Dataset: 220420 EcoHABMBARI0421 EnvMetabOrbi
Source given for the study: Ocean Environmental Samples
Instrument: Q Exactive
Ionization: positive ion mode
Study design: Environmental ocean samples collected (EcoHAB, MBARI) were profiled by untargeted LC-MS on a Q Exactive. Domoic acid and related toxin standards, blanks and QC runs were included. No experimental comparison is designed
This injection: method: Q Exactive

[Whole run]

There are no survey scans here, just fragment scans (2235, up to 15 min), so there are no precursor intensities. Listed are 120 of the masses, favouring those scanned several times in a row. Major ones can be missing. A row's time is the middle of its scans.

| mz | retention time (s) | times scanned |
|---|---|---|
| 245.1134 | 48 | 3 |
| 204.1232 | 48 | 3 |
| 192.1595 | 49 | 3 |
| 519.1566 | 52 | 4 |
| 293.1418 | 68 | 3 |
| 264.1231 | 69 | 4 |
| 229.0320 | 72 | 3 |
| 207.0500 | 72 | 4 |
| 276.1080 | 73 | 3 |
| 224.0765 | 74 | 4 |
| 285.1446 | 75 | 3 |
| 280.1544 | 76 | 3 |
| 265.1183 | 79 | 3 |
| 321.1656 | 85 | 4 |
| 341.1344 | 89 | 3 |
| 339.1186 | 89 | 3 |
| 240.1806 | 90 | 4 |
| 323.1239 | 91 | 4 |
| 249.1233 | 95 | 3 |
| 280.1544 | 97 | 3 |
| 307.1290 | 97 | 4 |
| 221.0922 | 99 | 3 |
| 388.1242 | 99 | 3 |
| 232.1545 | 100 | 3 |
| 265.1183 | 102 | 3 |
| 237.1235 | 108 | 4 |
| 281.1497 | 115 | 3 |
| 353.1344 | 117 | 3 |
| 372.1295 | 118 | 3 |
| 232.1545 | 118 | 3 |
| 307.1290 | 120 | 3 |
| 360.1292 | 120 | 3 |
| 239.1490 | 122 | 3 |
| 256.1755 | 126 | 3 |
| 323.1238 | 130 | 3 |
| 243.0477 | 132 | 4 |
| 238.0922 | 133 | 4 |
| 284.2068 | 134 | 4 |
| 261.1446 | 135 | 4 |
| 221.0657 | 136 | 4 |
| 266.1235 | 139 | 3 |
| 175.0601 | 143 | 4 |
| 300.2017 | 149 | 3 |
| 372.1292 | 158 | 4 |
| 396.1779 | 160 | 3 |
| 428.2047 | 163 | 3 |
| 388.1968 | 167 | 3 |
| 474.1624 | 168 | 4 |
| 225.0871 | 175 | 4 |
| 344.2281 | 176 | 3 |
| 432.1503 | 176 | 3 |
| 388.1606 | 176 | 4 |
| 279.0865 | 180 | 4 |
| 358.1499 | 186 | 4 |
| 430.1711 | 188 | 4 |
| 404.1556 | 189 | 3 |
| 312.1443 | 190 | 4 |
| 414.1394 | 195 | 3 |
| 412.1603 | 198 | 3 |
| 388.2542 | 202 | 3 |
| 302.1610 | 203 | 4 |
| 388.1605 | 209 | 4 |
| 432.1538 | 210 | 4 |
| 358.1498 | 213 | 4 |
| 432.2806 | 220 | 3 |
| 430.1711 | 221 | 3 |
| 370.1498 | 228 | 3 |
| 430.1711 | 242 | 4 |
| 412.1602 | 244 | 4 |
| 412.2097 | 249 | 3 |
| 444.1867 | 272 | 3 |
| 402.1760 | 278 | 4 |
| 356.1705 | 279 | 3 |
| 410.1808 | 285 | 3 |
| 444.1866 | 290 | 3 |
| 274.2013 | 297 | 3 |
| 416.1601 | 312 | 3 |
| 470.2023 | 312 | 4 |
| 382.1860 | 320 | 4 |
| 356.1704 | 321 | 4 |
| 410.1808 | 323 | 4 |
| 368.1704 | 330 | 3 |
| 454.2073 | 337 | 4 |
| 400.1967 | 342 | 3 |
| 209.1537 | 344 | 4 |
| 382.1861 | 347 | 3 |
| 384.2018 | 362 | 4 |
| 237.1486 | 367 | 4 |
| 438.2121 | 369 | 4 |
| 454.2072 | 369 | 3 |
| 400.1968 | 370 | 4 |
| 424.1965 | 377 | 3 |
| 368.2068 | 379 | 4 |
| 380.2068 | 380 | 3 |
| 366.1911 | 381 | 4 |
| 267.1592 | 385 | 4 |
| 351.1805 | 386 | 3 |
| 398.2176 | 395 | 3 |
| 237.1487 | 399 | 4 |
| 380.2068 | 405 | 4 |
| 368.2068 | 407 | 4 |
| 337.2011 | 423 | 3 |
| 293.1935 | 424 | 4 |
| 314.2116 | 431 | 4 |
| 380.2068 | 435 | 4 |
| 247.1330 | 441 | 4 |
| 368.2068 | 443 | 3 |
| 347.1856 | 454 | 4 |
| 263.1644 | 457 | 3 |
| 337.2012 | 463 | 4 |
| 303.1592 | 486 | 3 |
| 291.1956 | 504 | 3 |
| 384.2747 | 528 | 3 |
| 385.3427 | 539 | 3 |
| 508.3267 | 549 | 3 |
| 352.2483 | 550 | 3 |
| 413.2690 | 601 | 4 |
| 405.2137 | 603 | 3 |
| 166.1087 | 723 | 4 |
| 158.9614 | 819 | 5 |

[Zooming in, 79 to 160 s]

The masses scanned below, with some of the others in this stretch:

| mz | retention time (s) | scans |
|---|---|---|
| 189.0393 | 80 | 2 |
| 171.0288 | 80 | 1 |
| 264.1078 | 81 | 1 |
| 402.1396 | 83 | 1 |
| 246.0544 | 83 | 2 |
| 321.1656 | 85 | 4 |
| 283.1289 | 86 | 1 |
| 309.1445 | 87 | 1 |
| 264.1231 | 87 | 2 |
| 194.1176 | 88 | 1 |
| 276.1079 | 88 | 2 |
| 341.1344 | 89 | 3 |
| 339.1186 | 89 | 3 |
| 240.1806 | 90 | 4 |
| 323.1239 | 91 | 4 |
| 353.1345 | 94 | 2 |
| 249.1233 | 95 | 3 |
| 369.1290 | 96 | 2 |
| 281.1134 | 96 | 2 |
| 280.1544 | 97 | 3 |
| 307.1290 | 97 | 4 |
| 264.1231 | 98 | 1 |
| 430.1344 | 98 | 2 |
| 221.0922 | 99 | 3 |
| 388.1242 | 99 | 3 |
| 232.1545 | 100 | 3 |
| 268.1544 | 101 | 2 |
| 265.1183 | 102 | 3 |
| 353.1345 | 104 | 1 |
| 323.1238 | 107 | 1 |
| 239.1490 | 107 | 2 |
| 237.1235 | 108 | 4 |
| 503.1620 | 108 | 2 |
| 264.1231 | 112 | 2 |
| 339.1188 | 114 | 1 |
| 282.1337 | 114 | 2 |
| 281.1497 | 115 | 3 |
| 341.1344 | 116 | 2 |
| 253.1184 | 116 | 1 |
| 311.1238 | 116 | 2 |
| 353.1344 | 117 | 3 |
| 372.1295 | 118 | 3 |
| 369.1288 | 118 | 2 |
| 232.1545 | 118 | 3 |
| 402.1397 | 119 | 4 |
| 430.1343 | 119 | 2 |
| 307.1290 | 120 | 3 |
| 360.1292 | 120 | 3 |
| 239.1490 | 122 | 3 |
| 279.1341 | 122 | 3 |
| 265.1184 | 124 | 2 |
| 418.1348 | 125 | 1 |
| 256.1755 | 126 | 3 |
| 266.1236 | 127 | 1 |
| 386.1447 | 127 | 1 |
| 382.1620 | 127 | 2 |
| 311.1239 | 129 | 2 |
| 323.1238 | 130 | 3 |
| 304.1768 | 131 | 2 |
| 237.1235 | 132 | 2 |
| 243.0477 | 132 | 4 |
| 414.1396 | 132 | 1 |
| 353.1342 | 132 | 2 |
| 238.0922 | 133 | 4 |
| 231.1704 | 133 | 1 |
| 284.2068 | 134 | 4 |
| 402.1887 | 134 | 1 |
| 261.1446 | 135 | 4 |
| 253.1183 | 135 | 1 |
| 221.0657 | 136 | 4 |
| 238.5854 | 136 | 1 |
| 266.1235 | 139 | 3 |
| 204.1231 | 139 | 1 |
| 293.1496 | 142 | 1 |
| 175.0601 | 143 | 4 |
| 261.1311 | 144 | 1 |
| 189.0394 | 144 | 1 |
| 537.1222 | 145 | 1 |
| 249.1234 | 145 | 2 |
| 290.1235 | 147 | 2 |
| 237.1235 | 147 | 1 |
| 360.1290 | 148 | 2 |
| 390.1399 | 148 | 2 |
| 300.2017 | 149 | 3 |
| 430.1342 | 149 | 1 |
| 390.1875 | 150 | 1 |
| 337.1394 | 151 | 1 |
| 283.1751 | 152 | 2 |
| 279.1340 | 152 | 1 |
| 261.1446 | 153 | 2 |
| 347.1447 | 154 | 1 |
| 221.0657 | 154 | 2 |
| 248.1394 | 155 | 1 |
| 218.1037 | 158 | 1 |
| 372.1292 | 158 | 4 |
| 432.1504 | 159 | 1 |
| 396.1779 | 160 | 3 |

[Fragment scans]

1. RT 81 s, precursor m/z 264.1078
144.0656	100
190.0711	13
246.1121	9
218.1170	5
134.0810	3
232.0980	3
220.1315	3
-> Likely formula C10H17NO7 ([M+H]+, ion C10H18NO7+). (p = 0.75).
Chance of each structure for C10H17NO7 [M+H]+: CC(O)C(NC(CCCC(=O)O)C(=O)O)C(=O)O: 0.09 | 2-acetamido-5-(2,3-dihydroxypropoxy)-5-oxopentanoic acid, CC(=O)NC(CCC(=O)OCC(O)CO)C(=O)O: 0.08 | other: 0.83
Peaks: 144.0656 C6H10NO3+ | 190.0711 C7H12NO5+ loss of C3H6O2

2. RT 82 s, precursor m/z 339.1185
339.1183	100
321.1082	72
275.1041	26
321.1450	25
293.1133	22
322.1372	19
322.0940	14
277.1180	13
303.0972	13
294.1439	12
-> Likely formula C15H18N2O7 ([M+H]+, ion C15H19N2O7+). (p = 0.85).
Peaks: 277.1180 C14H17N2O4+ loss of CH2O3 | 293.1133 C14H17N2O5+ loss of CH2O2 | 303.0972 C15H15N2O5+ loss of 2 H2O | 321.1082 C15H17N2O6+ loss of H2O | 339.1183 precursor

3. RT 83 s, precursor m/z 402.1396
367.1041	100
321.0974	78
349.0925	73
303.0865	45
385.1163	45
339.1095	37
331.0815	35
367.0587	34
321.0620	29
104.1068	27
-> The ion is C17H24NO10+. (p = 1.00).
Peaks: 303.0865 C16H15O6+ | 321.0974 C16H17O7+ | 331.0815 C17H15O7+ | 349.0925 C17H17O8+ loss of 2 H2O + NH3

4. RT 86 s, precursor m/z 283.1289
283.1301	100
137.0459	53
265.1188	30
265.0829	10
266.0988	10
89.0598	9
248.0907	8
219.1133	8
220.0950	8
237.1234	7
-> Tentative composition C13H19N2O5+.

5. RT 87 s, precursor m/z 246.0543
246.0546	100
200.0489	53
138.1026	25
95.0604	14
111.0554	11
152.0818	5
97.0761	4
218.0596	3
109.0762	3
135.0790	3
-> Tentative composition C8H12N3O4S+. This scan alone may not settle the call. (p = 0.88).
Peaks: 95.0604 C5H7N2+ | 97.0761 C5H9N2+ | 109.0762 C6H9N2+ | 111.0554 C5H7N2O+ | 138.1026 C7H12N3+ | 152.0818 C7H10N3O+ loss of CH2O3S | 200.0489 C7H10N3O2S+ loss of CH2O2 | 218.0596 C7H12N3O3S+ loss of CO | 246.0546 precursor

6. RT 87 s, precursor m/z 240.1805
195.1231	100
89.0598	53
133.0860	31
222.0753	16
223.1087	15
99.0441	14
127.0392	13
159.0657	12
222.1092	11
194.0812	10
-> Likely formula C10H22O5 ([M+NH4]+, ion C10H26NO5+). This scan alone may not settle the call. (p = 0.85).
Peaks: 89.0598 C4H9O2+ | 99.0441 C5H7O2+ | 195.1231 C8H19O5+ loss of C2H7N

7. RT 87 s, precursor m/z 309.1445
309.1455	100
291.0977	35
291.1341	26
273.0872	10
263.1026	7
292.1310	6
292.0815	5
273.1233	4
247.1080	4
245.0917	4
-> The ion is C15H21N2O5+. This scan alone may not settle the call.

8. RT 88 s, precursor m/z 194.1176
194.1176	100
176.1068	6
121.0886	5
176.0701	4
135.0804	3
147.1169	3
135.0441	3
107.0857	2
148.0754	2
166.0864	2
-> Likely formula C11H15NO2 ([M+H]+, ion C11H16NO2+). (p = 0.85).
Peaks: 107.0857 C8H11+ loss of C3H5NO2 | 121.0886 C8H11N+• | 135.0441 C8H7O2+ loss of C3H9N | 135.0804 C9H11O+ loss of C2H5NO | 148.0754 C9H10NO+ loss of C2H6O | 166.0864 C9H12NO2+ loss of C2H4 | 176.1068 C11H14NO+ loss of H2O | 194.1176 precursor

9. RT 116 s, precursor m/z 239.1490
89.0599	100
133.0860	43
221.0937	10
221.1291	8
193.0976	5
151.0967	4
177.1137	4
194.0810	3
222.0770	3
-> [M+H]+ of C10H22O6, probably pentaethylene glycol, OCCOCCOCCOCCOCCO. (p = 0.77). Likely class: Organooxygen compounds.
Chance of each structure for C10H22O6 [M+H]+: pentaethylene glycol, OCCOCCOCCOCCOCCO: 0.77 | other: 0.23
Peaks: 89.0599 C4H9O2+ (*CCOCCO) | 133.0860 C6H13O3+ (*CCOCCOCCO) | 151.0967 C6H15O4+ (*OCCOCCOCCO)

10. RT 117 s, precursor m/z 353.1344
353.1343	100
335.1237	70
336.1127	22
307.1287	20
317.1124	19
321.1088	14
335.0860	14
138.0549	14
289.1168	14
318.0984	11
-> Tentative composition C16H21N2O7+. (p = 0.60).
Peaks: 138.0549 C7H8NO2+ | 289.1168 C12H19NO7+• | 307.1287 C15H19N2O5+ loss of CH2O2 | 318.0984 C16H16NO6+ loss of H2O + NH3 | 321.1088 C15H17N2O6+ loss of CH4O | 335.1237 C16H19N2O6+ loss of H2O | 353.1343 precursor

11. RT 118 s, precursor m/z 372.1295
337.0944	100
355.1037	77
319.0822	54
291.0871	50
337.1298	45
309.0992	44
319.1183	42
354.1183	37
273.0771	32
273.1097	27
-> The ion is C16H22NO9+.

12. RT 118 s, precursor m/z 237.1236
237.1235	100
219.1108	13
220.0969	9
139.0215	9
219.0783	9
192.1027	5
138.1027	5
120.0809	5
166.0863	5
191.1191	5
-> The ion is C12H17N2O3+. (p = 0.99).
Peaks: 120.0809 C8H10N+ | 166.0863 C9H12NO2+ loss of C3H5NO | 192.1027 C11H14NO2+ loss of CH3NO | 220.0969 C12H14NO3+ loss of NH3 | 237.1235 precursor

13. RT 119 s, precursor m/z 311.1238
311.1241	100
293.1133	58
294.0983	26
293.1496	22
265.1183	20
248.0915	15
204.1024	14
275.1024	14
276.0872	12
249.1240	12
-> Likely formula C14H18N2O6 ([M+H]+, ion C14H19N2O6+). (p = 0.86).
Peaks: 204.1024 C12H14NO2+ | 248.0915 C13H14NO4+ loss of CH5NO2 | 249.1240 C13H17N2O3+ loss of CH2O3 | 265.1183 C13H17N2O4+ loss of CH2O2 | 275.1024 C14H15N2O4+ loss of 2 H2O | 276.0872 C14H14NO5+ loss of H2O + NH3 | 293.1133 C14H17N2O5+ loss of H2O | 294.0983 C14H16NO6+ loss of NH3 | 311.1241 precursor

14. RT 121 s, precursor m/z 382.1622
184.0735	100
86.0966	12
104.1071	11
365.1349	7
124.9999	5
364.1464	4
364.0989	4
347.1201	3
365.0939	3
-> Candidate ion formulas, none certain: C15H29NO8P+ 0.67. If C15H29NO8P+: fragments: 184.0735 C5H15NO4P+, 124.9999 C2H6O4P+. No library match.

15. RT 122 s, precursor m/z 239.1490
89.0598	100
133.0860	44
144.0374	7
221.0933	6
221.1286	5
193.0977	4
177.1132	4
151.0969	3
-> [M+H]+ of C10H22O6, probably pentaethylene glycol, OCCOCCOCCOCCOCCO. (p = 0.73). Likely class: Organooxygen compounds. This scan alone may not settle the call.
Chance of each structure for C10H22O6 [M+H]+: pentaethylene glycol, OCCOCCOCCOCCOCCO: 0.73 | other: 0.27
Peaks: 89.0598 C4H9O2+ (*CCOCCO) | 133.0860 C6H13O3+ (*CCOCCOCCO)

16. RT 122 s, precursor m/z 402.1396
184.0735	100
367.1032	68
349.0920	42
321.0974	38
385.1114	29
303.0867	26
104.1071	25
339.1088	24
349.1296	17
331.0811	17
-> Neutral losses: H2O + NH3 to 367.1032. Candidate ion formulas, none certain: C17H24NO10+ 0.83. If C17H24NO10+: fragments: 367.1032 C17H19O9+, 349.0920 C17H17O8+, 331.0811 C17H15O7+, 321.0974 C16H17O7+, 303.0867 C16H15O6+. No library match.

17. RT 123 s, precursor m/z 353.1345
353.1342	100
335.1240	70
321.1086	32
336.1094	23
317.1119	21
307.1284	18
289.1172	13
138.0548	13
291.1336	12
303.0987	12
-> The ion is C16H21N2O7+. This scan alone may not settle the call. (p = 0.97).
Peaks: 138.0548 C7H8NO2+ | 291.1336 C15H19N2O4+ loss of CH2O3 | 303.0987 C15H15N2O5+ | 307.1284 C15H19N2O5+ loss of CH2O2 | 321.1086 C15H17N2O6+ loss of CH4O | 335.1240 C16H19N2O6+ loss of H2O | 353.1342 precursor

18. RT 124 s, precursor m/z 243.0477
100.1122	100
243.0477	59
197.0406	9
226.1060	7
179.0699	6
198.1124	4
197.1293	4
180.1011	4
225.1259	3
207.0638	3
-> Tentative composition C8H12NaO7+. This ion alone may not settle the call. Much of the strong signal is not assigned to this ion.

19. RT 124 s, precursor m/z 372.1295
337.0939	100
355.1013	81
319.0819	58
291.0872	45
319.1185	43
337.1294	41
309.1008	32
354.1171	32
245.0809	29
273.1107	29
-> The ion is C16H22NO9+.

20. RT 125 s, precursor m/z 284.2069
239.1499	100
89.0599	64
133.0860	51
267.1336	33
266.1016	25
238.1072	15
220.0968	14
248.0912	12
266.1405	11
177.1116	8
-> Likely formula C12H26O6 ([M+NH4]+, ion C12H30NO6+). (p = 0.89). Likely class: Organooxygen compounds.
Chance of each structure for C12H26O6 [M+NH4]+: 3,6,9,12,15-Pentaoxaheptadecan-1-ol, CCOCCOCCOCCOCCOCCO: 0.41 | other: 0.59
Peaks: 89.0599 C4H9O2+ | 133.0860 C6H13O3+ | 239.1499 C10H23O6+ loss of C2H7N

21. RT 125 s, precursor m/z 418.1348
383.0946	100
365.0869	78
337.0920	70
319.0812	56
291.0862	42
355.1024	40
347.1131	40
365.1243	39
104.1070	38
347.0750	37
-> Tentative composition C17H24NO11+. (p = 0.85).
Peaks: 291.0862 C15H15O6+ | 319.0812 C16H15O7+ | 337.0920 C16H17O8+ | 355.1024 C16H19O9+ loss of CH5NO2 | 365.0869 C17H17O9+ loss of 2 H2O + NH3

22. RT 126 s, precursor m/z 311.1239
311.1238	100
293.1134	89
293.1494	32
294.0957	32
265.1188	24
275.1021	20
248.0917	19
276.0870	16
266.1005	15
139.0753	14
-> Likely formula C14H18N2O6 ([M+H]+, ion C14H19N2O6+). (p = 0.86).
Peaks: 139.0753 C8H11O2+ | 248.0917 C13H14NO4+ loss of CH5NO2 | 265.1188 C13H17N2O4+ loss of CH2O2 | 275.1021 C14H15N2O4+ loss of 2 H2O | 276.0870 C14H14NO5+ loss of H2O + NH3 | 293.1134 C14H17N2O5+ loss of H2O | 311.1238 precursor

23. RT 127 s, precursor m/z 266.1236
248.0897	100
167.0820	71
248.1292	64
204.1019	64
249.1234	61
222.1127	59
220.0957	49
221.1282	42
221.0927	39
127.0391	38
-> Tentative composition C10H20NO7+. The call may need more than this one scan.

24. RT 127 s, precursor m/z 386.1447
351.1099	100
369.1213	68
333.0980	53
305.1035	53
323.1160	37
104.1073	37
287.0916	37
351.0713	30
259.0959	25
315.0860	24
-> The ion is C17H24NO9+.

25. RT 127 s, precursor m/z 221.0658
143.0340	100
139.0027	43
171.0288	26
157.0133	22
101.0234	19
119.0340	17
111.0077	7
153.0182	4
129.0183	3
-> Likely dimethyl citrate, COC(=O)CC(O)(CC(=O)O)C(=O)OC or a close isomer (C8H12O7, [M+H]+). (p = 0.75). Likely class: Carboxylic acids and derivatives.
Chance of each structure for C8H12O7 [M+H]+: dimethyl citrate, COC(=O)CC(O)(CC(=O)O)C(=O)OC: 0.32 | Citronensauredimethylester, COC(=O)CC(O)(CC(=O)OC)C(=O)O: 0.25 | 3-methoxy-3-methoxycarbonylpentanedioic acid, COC(=O)C(CC(=O)O)(CC(=O)O)OC: 0.05 | other: 0.38
Peaks: 101.0234 C4H5O3+ | 111.0077 C5H3O3+ | 119.0340 C4H7O4+ | 143.0340 C6H7O4+ loss of C2H6O3 | 157.0133 C6H5O5+ | 171.0288 C7H7O5+

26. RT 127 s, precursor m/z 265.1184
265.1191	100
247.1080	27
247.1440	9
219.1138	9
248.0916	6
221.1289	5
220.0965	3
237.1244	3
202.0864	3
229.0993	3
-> The ion is C13H17N2O4+. (p = 1.00).
Peaks: 202.0864 C12H12NO2+ loss of CH5NO2 | 219.1138 C12H15N2O2+ loss of CH2O2 | 220.0965 C12H14NO3+ loss of CH3NO | 221.1289 C12H17N2O2+ loss of CO2 | 237.1244 C12H17N2O3+ loss of CO | 247.1080 C13H15N2O3+ loss of H2O | 248.0916 C13H14NO4+ loss of NH3 | 265.1191 precursor

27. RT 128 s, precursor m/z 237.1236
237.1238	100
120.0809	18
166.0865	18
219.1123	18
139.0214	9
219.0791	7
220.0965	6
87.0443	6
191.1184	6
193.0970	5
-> The ion is C12H17N2O3+. (p = 1.00).
Peaks: 87.0443 C4H7O2+ | 120.0809 C8H10N+ | 166.0865 C9H12NO2+ loss of C3H5NO | 191.1184 C11H15N2O+ loss of CH2O2 | 193.0970 C10H13N2O2+ loss of C2H4O | 219.1123 C12H15N2O2+ loss of H2O | 220.0965 C12H14NO3+ loss of NH3 | 237.1238 precursor

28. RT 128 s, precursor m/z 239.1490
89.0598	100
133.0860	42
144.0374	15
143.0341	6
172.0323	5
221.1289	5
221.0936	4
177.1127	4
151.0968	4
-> [M+H]+ of C10H22O6; a weak lead is pentaethylene glycol, OCCOCCOCCOCCOCCO or something close to it. This scan alone may not settle the call. (p = 0.54).
Chance of each structure for C10H22O6 [M+H]+: pentaethylene glycol, OCCOCCOCCOCCOCCO: 0.38 | other: 0.62
Peaks: 89.0598 C4H9O2+ | 133.0860 C6H13O3+

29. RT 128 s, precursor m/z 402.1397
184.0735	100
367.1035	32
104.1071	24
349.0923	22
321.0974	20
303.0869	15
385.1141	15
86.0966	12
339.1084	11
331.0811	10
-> Precursor ion composition C17H24NO10+; no structure assigned.
Peaks: 303.0869 C16H15O6+ | 321.0974 C16H17O7+ | 331.0811 C17H15O7+ | 339.1084 C16H19O8+ loss of CH5NO2 | 349.0923 C17H17O8+ loss of 2 H2O + NH3 | 367.1035 C17H19O9+ loss of H2O + NH3 | 385.1141 C17H21O10+ loss of NH3

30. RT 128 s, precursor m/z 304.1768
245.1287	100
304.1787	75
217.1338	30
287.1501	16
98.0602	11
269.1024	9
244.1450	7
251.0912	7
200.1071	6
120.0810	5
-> [M+H]+ of C15H21N5O2; a weak lead is N=C(N)NCCCC1NC(=O)C(Cc2ccccc2)NC1=O or something close to it. (p = 0.51).
Chance of each structure for C15H21N5O2 [M+H]+: N=C(N)NCCCC1NC(=O)C(Cc2ccccc2)NC1=O: 0.27 | other: 0.73
Peaks: 98.0602 C5H8NO+ | 120.0810 C8H10N+ | 200.1071 C13H14NO+ | 217.1338 C13H17N2O+ loss of C2H5N3O | 244.1450 C14H18N3O+ loss of CH4N2O | 245.1287 C14H17N2O2+ loss of CH5N3 | 287.1501 C15H19N4O2+ loss of NH3 | 304.1787 precursor

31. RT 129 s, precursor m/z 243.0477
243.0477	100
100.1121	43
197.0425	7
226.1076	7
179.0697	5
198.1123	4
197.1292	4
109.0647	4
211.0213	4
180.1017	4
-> Comes out with scan 25, and the two masses fit one molecule, C8H12O7, as [M+H]+ there and [M+Na]+ here. That would make the ion C8H12NaO7+.

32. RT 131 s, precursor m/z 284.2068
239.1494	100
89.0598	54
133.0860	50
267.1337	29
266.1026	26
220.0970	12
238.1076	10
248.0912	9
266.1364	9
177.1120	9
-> Likely formula C12H26O6 ([M+NH4]+, ion C12H30NO6+). (p = 0.90). Likely class: Organooxygen compounds.
Chance of each structure for C12H26O6 [M+NH4]+: 3,6,9,12,15-Pentaoxaheptadecan-1-ol, CCOCCOCCOCCOCCOCCO: 0.41 | other: 0.59
Peaks: 89.0598 C4H9O2+ | 133.0860 C6H13O3+ | 239.1494 C10H23O6+ loss of C2H7N

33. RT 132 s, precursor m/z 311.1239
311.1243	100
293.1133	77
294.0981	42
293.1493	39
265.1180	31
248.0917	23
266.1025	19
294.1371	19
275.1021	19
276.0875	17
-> Likely formula C14H18N2O6 ([M+H]+, ion C14H19N2O6+). (p = 0.86).
Peaks: 248.0917 C13H14NO4+ loss of CH5NO2 | 265.1180 C13H17N2O4+ loss of CH2O2 | 266.1025 C13H16NO5+ loss of CH3NO | 275.1021 C14H15N2O4+ loss of 2 H2O | 276.0875 C14H14NO5+ loss of H2O + NH3 | 293.1133 C14H17N2O5+ loss of H2O | 294.0981 C14H16NO6+ loss of NH3 | 311.1243 precursor

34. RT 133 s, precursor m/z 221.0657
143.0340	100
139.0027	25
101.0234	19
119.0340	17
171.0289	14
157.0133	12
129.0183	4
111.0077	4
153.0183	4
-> Likely dimethyl citrate, COC(=O)CC(O)(CC(=O)O)C(=O)OC or a close isomer (C8H12O7, [M+H]+). (p = 0.75). Likely class: Carboxylic acids and derivatives.
Chance of each structure for C8H12O7 [M+H]+: dimethyl citrate, COC(=O)CC(O)(CC(=O)O)C(=O)OC: 0.32 | Citronensauredimethylester, COC(=O)CC(O)(CC(=O)OC)C(=O)O: 0.25 | 3-methoxy-3-methoxycarbonylpentanedioic acid, COC(=O)C(CC(=O)O)(CC(=O)O)OC: 0.05 | other: 0.38
Peaks: 101.0234 C4H5O3+ | 119.0340 C4H7O4+ | 129.0183 C5H5O4+ loss of C3H8O3 | 143.0340 C6H7O4+ loss of C2H6O3 | 157.0133 C6H5O5+ | 171.0289 C7H7O5+

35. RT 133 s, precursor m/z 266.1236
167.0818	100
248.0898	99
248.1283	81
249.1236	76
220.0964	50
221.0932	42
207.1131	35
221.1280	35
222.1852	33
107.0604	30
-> Tentative composition C10H20NO7+. The call may need more than this one scan.

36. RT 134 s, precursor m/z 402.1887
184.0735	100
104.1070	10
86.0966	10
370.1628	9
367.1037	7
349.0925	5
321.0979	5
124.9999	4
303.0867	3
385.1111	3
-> Likely formula C15H32NO9P ([M+H]+, ion C15H33NO9P+). (p = 0.89).
Peaks: 86.0966 C5H12N+ | 104.1070 C5H14NO+ | 124.9999 C2H6O4P+ | 184.0735 C5H15NO4P+ | 370.1628 C14H29NO8P+ loss of CH4O

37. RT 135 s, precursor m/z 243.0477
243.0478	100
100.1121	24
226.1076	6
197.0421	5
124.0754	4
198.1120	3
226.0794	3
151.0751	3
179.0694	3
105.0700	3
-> Appears at about the same time as scan 25, and together they fit one molecule, C8H12O7, as [M+H]+ there and [M+Na]+ here. So this ion is probably C8H12NaO7+.

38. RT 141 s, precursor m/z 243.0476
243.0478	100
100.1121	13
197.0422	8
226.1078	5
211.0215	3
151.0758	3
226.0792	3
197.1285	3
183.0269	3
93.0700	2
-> This mass peaks at the same time as that of scan 25, and the two masses fit one molecule, C8H12O7, as [M+H]+ there and [M+Na]+ here. Without that clue: Neutral losses: CH4O to 211.0215, CH2O2 to 197.0422, C2H4O2 to 183.0269. No confident formula. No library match.

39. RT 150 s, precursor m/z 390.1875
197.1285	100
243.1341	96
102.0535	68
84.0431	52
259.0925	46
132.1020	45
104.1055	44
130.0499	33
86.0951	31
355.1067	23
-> Likely formula C16H27N3O8 ([M+H]+, ion C16H28N3O8+). This scan alone may not settle the call. (p = 0.93).
Peaks: 130.0499 C5H8NO3+ | 132.1020 C6H14NO2+ | 197.1285 C10H17N2O2+ | 243.1341 C11H19N2O4+ | 259.0925 C10H15N2O6+

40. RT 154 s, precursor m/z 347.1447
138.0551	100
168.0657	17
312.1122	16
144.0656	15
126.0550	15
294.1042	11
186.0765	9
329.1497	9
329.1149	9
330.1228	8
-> Likely (NAM)-A, CC(=O)NC1C(O)OC(CO)C(O)C1OC(C)C(=O)NC(C)C(=O)O or a close isomer (C14H24N2O9, [M+H-H2O]+). (p = 0.72). Likely class: Organooxygen compounds.
Chance of each structure for C14H24N2O9 [M+H-H2O]+: (NAM)-A, CC(=O)NC1C(O)OC(CO)C(O)C1OC(C)C(=O)NC(C)C(=O)O: 0.46 | other: 0.54
Peaks: 126.0550 C6H8NO2+ | 138.0551 C7H8NO2+ | 144.0656 C6H10NO3+ | 168.0657 C8H10NO3+ | 186.0765 C8H12NO4+

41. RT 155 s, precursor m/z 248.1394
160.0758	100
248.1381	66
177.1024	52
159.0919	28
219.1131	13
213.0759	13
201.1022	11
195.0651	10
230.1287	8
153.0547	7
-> [M+H]+ of C13H17N3O2; a weak lead is 3-amino-N-[2-(5-hydroxy-1H-indol-3-yl)ethyl]propanamide, NCCC(=O)NCCc1c[nH]c2ccc(O)cc12 or something close to it. (p = 0.51). Likely class: Indoles and derivatives.
Chance of each structure for C13H17N3O2 [M+H]+: 3-amino-N-[2-(5-hydroxy-1H-indol-3-yl)ethyl]propanamide, NCCC(=O)NCCc1c[nH]c2ccc(O)cc12: 0.33 | other: 0.67
Peaks: 159.0919 C10H11N2+ loss of C3H7NO2 | 160.0758 C10H10NO+ loss of C3H8N2O | 177.1024 C10H13N2O+ loss of C3H5NO | 201.1022 C12H13N2O+ loss of CH5NO | 219.1131 C12H15N2O2+ loss of CH3N | 230.1287 C13H16N3O+ loss of H2O | 248.1381 precursor

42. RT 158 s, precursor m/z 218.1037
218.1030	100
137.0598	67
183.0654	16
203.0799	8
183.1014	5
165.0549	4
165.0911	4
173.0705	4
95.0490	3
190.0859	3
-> Tentative composition C9H16NO5+. (p = 0.89).
Peaks: 95.0490 C6H7O+ | 137.0598 C8H9O2+ | 165.0549 C9H9O3+ loss of 2 H2O + NH3 | 183.0654 C9H11O4+ loss of H2O + NH3 | 218.1030 precursor

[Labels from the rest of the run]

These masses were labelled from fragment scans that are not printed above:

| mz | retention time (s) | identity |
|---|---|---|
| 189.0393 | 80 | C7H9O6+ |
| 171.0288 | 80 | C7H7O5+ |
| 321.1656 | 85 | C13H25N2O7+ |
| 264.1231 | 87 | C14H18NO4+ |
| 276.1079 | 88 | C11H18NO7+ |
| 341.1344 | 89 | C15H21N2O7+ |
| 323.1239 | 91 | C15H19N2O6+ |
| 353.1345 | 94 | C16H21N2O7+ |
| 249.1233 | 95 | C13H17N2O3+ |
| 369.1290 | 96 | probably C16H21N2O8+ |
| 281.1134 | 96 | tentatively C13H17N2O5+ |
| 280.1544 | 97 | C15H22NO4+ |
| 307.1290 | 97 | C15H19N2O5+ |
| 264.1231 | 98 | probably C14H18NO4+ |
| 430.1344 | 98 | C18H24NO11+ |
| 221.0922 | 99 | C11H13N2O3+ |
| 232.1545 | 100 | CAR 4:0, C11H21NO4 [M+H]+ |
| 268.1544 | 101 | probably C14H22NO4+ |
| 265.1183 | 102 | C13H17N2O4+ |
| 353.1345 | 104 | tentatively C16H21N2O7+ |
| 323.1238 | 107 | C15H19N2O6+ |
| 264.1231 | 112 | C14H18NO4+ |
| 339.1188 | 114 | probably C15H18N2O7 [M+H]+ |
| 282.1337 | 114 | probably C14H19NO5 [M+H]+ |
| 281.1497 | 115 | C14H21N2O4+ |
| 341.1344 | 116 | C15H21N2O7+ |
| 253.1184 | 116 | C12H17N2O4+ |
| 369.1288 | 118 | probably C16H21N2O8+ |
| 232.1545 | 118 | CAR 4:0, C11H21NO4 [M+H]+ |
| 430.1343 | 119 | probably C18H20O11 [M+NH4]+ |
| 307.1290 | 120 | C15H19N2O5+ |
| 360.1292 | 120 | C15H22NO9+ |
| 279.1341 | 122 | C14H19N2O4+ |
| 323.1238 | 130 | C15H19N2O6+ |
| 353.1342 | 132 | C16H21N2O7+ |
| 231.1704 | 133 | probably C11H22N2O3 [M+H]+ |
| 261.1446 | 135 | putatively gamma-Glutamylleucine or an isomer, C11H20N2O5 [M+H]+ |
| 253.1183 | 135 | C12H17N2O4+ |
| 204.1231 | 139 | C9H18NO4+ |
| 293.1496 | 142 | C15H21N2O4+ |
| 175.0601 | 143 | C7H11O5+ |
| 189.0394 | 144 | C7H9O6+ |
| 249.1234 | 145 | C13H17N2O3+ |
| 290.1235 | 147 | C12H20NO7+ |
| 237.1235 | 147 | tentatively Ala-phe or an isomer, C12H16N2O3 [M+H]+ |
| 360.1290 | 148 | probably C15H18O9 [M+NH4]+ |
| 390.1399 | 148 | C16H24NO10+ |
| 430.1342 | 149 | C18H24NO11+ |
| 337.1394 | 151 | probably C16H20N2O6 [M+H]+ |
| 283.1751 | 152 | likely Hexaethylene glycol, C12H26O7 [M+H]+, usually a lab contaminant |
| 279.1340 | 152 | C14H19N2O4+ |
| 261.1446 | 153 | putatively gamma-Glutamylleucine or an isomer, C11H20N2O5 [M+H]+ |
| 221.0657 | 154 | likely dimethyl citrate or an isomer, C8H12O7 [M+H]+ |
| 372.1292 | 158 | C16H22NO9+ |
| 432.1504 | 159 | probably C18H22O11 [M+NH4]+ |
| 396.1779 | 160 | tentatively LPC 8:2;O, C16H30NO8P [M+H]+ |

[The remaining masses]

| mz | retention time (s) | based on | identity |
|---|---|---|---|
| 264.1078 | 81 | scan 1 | probably C10H17NO7 [M+H]+ |
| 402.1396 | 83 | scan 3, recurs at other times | C17H24NO10+ (perhaps background, or a peak's tail) |
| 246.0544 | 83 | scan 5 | tentatively C8H12N3O4S+ |
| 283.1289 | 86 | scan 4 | tentatively C13H19N2O5+ |
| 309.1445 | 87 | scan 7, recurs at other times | probably C15H21N2O5+ (perhaps background, or a peak's tail) |
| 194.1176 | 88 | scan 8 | probably C11H15NO2 [M+H]+ |
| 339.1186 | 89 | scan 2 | probably C15H18N2O7 [M+H]+ |
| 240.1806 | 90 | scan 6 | probably C10H22O5 [M+NH4]+ |
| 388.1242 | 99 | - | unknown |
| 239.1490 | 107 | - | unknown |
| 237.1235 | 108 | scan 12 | C12H17N2O3+ |
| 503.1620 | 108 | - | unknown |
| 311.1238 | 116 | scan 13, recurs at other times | probably C14H18N2O6 [M+H]+ (perhaps background, or a peak's tail) |
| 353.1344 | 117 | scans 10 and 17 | tentatively C16H21N2O7+ |
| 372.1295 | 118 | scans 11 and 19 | probably C16H22NO9+ |
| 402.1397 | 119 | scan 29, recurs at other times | C17H24NO10+ (perhaps background, or a peak's tail) |
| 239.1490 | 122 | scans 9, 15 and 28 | likely pentaethylene glycol, C10H22O6 [M+H]+, usually a lab contaminant |
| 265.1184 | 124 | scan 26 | C13H17N2O4+ |
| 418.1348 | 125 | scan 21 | tentatively C17H24NO11+ |
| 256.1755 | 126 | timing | probably [M+NH4]+ of the molecule that gives 239.1490 (likely pentaethylene glycol), usually a lab contaminant |
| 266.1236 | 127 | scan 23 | tentatively C10H20NO7+ |
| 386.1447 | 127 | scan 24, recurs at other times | probably C17H24NO9+ (perhaps background, or a peak's tail) |
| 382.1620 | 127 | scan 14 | unknown |
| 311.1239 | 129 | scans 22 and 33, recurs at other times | probably C14H18N2O6 [M+H]+ (perhaps background, or a peak's tail) |
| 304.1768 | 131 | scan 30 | tentatively N=C(N)NCCCC1NC(=O)C(Cc2ccccc2)NC1=O or an isomer, C15H21N5O2 [M+H]+ |
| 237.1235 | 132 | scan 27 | C12H17N2O3+ |
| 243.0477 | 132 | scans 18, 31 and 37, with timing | probably [M+Na]+ of the molecule that gives 221.0657 (likely dimethyl citrate or an isomer) |
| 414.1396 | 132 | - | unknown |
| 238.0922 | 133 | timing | probably [M+NH4]+ of the molecule that gives 221.0657 (likely dimethyl citrate or an isomer) |
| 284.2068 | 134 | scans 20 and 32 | probably C12H26O6 [M+NH4]+ |
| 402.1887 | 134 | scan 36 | probably C15H32NO9P [M+H]+ |
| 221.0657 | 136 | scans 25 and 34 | likely dimethyl citrate or an isomer, C8H12O7 [M+H]+ |
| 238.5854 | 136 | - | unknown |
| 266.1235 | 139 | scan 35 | tentatively C10H20NO7+ |
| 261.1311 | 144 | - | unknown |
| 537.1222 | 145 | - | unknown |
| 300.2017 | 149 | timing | probably [M+NH4]+ of the molecule that gives 283.1751 (likely Hexaethylene glycol), usually a lab contaminant |
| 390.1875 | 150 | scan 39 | probably C16H27N3O8 [M+H]+ |
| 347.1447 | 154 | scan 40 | likely (NAM)-A or an isomer, C14H24N2O9 [M+H-H2O]+ |
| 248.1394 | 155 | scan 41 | tentatively 3-amino-N-[2-(5-hydroxy-1H-indol-3-yl)ethyl]propanamide or an isomer, C13H17N3O2 [M+H]+ |
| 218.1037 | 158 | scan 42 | tentatively C9H16NO5+ |

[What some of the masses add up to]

- At 122 s, 2 masses probably come from one molecule, likely pentaethylene glycol (C10H22O6), usually a lab contaminant: 239.1490 [M+H]+ and 256.1755 [M+NH4]+.
- At 136 s, 3 masses probably come from one molecule, likely dimethyl citrate or an isomer (C8H12O7): 221.0657 [M+H]+, 243.0477 [M+Na]+ and 238.0922 [M+NH4]+.
- At 152 s, 2 masses probably come from one molecule, likely Hexaethylene glycol (C12H26O7), usually a lab contaminant: 283.1751 [M+H]+ and 300.2017 [M+NH4]+.